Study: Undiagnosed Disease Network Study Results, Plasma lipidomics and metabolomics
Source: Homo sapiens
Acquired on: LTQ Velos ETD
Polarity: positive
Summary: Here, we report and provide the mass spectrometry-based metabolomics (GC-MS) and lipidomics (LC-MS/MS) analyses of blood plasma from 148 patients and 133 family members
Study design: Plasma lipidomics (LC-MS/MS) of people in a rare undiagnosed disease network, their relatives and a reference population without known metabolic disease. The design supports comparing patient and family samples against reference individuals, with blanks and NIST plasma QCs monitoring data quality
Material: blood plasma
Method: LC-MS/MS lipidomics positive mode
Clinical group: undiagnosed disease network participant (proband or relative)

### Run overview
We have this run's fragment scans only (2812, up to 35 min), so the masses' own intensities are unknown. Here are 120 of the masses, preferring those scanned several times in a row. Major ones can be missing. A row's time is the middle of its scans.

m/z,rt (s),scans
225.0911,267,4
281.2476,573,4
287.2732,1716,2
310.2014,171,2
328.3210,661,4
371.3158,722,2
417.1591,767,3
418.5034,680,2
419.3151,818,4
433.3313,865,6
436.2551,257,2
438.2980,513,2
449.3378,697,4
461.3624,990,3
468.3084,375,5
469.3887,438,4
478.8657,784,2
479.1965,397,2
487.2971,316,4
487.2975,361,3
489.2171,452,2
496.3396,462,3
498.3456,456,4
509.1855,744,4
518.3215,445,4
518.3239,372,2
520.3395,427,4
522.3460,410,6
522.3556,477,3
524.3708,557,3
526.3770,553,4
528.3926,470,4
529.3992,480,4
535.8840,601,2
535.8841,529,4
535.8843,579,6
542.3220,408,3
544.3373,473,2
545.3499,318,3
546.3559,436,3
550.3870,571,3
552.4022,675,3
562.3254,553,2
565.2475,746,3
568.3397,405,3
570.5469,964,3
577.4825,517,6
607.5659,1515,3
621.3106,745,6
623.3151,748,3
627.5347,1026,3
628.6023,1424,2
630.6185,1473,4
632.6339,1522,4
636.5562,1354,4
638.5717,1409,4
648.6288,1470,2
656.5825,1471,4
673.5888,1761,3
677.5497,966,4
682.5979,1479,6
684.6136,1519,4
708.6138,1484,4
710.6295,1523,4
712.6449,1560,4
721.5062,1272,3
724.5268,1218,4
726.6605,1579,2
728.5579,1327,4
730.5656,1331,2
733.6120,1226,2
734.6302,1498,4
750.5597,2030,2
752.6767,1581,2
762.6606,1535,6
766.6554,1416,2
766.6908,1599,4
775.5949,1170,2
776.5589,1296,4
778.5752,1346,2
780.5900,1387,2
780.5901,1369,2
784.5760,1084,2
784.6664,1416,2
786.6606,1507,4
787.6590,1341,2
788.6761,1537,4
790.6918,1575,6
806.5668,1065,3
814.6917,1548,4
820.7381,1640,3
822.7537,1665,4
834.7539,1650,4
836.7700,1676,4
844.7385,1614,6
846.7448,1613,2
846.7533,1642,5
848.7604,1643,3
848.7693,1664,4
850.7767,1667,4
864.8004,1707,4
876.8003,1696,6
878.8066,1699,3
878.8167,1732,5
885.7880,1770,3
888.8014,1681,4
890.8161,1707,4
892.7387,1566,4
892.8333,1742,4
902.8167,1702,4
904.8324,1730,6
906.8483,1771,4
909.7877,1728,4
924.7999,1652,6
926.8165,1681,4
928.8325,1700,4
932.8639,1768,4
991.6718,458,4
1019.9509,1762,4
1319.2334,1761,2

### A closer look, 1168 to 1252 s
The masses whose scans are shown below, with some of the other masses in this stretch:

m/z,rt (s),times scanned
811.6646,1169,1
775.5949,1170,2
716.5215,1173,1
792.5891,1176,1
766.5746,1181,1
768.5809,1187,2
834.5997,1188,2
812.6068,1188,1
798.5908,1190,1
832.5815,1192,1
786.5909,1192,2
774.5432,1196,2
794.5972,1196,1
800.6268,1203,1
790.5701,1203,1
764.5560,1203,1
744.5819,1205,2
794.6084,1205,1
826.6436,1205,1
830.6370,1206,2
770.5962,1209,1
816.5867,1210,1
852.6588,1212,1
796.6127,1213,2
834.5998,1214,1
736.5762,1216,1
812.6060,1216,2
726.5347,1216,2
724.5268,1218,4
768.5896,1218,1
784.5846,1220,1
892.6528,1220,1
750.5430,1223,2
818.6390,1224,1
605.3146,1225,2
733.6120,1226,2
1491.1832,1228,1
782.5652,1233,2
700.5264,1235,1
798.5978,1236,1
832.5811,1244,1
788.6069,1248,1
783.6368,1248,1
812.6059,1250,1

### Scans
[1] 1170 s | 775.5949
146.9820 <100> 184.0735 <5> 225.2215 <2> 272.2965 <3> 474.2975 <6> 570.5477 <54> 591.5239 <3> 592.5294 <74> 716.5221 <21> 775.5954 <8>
Ion formula probably C42H84N2O8P+. A better scan would help confirm this.
Peak assignments: 775.5954: C42H84N2O8P+ precursor | 716.5221: C39H75NO8P+ (C3H9N lost) | 592.5294: C37H70NO4+ (C5H14NO4P lost) | 570.5477: C35H72NO4+ | 474.2975: C24H45NO6P+ | 184.0735: C5H15NO4P+

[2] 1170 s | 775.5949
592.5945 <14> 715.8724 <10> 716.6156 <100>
Ion formula probably C42H84N2O8P+.

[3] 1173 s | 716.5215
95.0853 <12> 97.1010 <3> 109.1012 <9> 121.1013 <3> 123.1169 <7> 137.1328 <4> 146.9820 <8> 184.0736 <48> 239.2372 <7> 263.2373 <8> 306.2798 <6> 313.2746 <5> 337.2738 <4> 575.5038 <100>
Ion formula C39H75NO8P+; adduct and structure open. Class: Glycerophospholipids.
Peak assignments: 575.5038: C37H67O4+ (C2H8NO4P lost) | 337.2738: C21H37O3+ | 313.2746: C19H37O3+ | 306.2798: C20H36NO+ | 263.2373: C18H31O+ | 239.2372: C16H31O+ | 184.0736: C5H15NO4P+ | 123.1169: C9H15+ | 109.1012: C8H13+ | 95.0853: C7H11+

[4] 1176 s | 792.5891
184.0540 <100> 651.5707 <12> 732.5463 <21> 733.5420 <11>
Ion formula probably C46H83NO7P+. A better scan would help confirm this.

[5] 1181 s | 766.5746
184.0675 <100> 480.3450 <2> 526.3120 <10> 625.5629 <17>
Ion formula probably C44H81NO7P+. Much of the strong signal is not assigned to this ion.

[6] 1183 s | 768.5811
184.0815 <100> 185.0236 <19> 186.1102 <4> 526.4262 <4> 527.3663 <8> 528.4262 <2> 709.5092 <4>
Ion formula probably C44H81NO7P+. What was isolated is the M+2 isotope of that ion.

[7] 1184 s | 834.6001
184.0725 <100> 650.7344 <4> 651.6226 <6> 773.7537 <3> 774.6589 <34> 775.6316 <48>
[M+H]+ of PC 40:6, C48H84NO8P (rule-based lipid annotation).
Peak assignments: 184.0725: C5H15NO4P+

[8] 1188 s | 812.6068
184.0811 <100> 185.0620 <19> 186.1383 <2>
Ion formula probably C46H85NO8P+. What was isolated is the M+2 isotope of that ion.

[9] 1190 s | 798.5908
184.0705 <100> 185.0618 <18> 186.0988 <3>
Ion formula C45H83NO8P+; adduct and structure open. What was isolated is the M+2 isotope of that ion.

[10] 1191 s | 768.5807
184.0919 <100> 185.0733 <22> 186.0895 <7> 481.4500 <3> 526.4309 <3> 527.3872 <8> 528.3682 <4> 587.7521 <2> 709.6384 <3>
Ion formula probably C44H81NO7P+. What was isolated is the M+2 isotope of that ion.

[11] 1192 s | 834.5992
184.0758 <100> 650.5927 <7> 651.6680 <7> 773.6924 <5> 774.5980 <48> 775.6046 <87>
Ion formula C48H85NO8P+; adduct and structure open. A better scan would help confirm this.

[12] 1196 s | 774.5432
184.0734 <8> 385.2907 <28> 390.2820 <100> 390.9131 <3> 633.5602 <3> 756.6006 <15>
Ion formula probably C45H77NO7P+.

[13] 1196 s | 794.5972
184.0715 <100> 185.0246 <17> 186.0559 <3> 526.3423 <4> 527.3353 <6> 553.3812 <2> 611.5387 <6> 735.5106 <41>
Ion formula probably C46H83NO7P+. What was isolated is the M+2 isotope of that ion.

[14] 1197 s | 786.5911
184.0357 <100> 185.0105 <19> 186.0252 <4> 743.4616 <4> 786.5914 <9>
A weak lead: PC 36:3, C44H82NO8P, [M+H]+. What was isolated is the M+2 isotope of that ion.

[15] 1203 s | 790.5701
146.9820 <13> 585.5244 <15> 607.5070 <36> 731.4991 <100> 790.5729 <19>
Ion C44H82NNaO7P+, likely [M+Na]+ of C44H82NO7P; structure open. Class: Glycerophospholipids.
Peak assignments: 790.5729: C44H82NNaO7P+ precursor | 731.4991: C41H73NaO7P+ (C3H9N lost) | 146.9820: C2H5NaO4P+

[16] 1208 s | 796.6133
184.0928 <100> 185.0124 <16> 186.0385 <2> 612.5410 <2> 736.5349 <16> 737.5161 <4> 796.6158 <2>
Ion formula probably C46H85NO7P+. What was isolated is the M+2 isotope of that ion.

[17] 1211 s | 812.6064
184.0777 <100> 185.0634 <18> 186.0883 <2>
Ion formula probably C46H85NO8P+. What was isolated is the M+2 isotope of that ion.

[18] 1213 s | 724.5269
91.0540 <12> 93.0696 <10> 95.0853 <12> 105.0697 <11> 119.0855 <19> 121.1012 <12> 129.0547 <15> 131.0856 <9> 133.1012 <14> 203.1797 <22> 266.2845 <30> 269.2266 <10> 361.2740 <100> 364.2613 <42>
Ion formula C41H75NO7P+; adduct and structure open. Class: Glycerophospholipids.
Peak assignments: 364.2613: C18H39NO4P+ | 361.2740: C23H37O3+ | 269.2266: C20H29+ | 266.2845: C18H36N+ | 203.1797: C15H23+ | 133.1012: C10H13+ | 131.0856: C10H11+ | 129.0547: C6H9O3+ | 121.1012: C9H13+ | 119.0855: C9H11+ | 105.0697: C8H9+ | 95.0853: C7H11+ | 93.0696: C7H9+ | 91.0540: C7H7+

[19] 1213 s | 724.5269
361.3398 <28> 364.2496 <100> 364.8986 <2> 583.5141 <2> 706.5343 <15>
Ion formula C41H75NO7P+; adduct and structure open. Class: Glycerophospholipids. A better scan would help confirm this.
Peak assignments: 364.2496: C21H34NO4+

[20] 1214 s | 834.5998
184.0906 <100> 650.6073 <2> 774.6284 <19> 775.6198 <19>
Ion formula probably C48H85NO8P+. Much of the strong signal is not assigned to this ion.

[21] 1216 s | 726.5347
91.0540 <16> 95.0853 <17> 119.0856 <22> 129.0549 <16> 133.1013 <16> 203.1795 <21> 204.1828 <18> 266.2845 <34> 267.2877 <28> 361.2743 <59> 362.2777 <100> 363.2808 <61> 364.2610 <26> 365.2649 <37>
Ion formula probably C41H75NO7P+. What was isolated is the M+2 isotope of that ion.

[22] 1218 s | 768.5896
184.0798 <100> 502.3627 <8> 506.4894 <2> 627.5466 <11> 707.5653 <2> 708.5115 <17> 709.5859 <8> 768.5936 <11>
Ion formula probably C44H83NO7P+.

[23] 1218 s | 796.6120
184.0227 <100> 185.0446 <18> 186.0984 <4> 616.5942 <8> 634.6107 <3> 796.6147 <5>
Ion formula probably C46H85NO7P+. What was isolated is the M+2 isotope of that ion.

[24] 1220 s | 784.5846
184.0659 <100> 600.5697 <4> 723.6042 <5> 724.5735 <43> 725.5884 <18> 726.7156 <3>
Ion formula probably C44H83NO8P+.

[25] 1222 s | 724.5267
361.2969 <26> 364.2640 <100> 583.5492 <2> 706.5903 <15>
Ion formula C41H75NO7P+; adduct and structure open. Class: Glycerophospholipids. A better scan would help confirm this.
Peak assignments: 364.2640: C25H34NO+ | 361.2969: C23H39NO2+•

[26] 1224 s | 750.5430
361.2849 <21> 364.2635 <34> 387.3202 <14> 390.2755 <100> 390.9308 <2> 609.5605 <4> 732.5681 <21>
Ion formula C43H77NO7P+; adduct and structure open. Class: Glycerophospholipids. A better scan would help confirm this.
Peak assignments: 390.2755: C20H41NO4P+ | 364.2635: C25H34NO+

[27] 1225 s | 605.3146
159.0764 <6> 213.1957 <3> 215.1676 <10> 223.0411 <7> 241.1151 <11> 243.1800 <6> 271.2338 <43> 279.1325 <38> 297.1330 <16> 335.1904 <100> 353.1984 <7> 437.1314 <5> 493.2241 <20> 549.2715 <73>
Ion formula C33H51O6P2+; adduct and structure open. A better scan would help confirm this.

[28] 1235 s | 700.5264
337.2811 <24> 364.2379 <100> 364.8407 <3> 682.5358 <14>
Ion formula C39H75NO7P+; adduct and structure open. Class: Glycerophospholipids. A better scan would help confirm this.

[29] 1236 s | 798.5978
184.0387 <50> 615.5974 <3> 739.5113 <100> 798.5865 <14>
Ion formula probably C45H85NO8P+. A better scan would help confirm this.

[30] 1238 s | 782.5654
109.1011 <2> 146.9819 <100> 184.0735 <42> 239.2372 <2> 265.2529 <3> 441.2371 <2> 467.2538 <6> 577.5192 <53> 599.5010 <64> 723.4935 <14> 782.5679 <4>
Lipid PC 34:1 (C42H82NO8P, [M+Na]+); chains and positions are not fixed.
Peak assignments: 782.5679: C42H82NNaO8P+ precursor | 723.4935: C39H73NaO8P+ (C3H9N lost) | 467.2538: C23H41NaO6P+ | 146.9819: C2H5NaO4P+

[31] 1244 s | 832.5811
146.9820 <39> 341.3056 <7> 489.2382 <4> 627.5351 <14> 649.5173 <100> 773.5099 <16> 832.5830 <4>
A weak lead: PC 38:4, C46H84NO8P, [M+Na]+.
Peak assignments: 832.5830: C46H84NNaO8P+ precursor | 773.5099: C43H75NaO8P+ (C3H9N lost) | 341.3056: C21H41O3+ | 146.9820: C2H5NaO4P+

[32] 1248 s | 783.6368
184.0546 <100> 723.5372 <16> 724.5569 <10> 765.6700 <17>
Ion formula probably C45H88N2O6P+. A better scan would help confirm this. Much of the strong signal is not assigned to this ion.

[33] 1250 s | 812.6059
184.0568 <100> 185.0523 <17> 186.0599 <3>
Ion formula probably C46H85NO8P+. What was isolated is the M+2 isotope of that ion.

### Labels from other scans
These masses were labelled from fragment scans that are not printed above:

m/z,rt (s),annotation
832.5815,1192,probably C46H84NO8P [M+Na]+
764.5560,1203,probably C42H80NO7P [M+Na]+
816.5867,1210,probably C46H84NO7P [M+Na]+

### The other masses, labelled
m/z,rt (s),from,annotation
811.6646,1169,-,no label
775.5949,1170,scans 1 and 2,tentatively C42H84N2O8P+
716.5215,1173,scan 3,C39H75NO8P+
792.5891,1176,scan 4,tentatively C46H83NO7P+
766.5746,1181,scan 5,tentatively C44H81NO7P+ (the spectrum may be mixed)
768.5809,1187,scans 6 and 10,perhaps an isotope peak of C44H81NO7P+
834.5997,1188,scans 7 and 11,"PC 40:6, C48H84NO8P [M+H]+"
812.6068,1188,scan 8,perhaps an isotope peak of C46H85NO8P+
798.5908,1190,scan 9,perhaps an isotope peak of C45H83NO8P+
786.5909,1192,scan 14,perhaps an isotope peak of C44H83NO8P+
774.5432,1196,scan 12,tentatively C45H77NO7P+
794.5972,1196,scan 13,perhaps an isotope peak of C46H83NO7P+
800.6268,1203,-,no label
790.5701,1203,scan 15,probably C44H82NO7P [M+Na]+
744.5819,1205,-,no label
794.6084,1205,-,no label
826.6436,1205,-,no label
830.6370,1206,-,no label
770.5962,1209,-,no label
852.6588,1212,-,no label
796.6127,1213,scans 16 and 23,perhaps an isotope peak of C46H85NO7P+
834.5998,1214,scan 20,tentatively C48H85NO8P+ (the spectrum may be mixed)
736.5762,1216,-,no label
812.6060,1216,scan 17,perhaps an isotope peak of C46H85NO8P+
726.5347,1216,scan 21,perhaps an isotope peak of C41H75NO7P+
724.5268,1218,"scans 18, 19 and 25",C41H75NO7P+
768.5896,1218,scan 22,tentatively C44H83NO7P+
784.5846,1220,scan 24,tentatively C44H83NO8P+
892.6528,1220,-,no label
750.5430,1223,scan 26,probably C43H77NO7P+
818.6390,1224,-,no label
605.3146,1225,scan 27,probably C33H51O6P2+
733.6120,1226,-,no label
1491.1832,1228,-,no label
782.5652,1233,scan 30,"PC 34:1, C42H82NO8P [M+Na]+"
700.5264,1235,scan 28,probably C39H75NO7P+
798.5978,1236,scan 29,tentatively C45H85NO8P+
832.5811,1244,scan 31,"tentatively PC 38:4, C46H84NO8P [M+Na]+"
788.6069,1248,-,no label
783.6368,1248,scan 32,tentatively C45H88N2O6P+ (the spectrum may be mixed)
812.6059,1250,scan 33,perhaps an isotope peak of C46H85NO8P+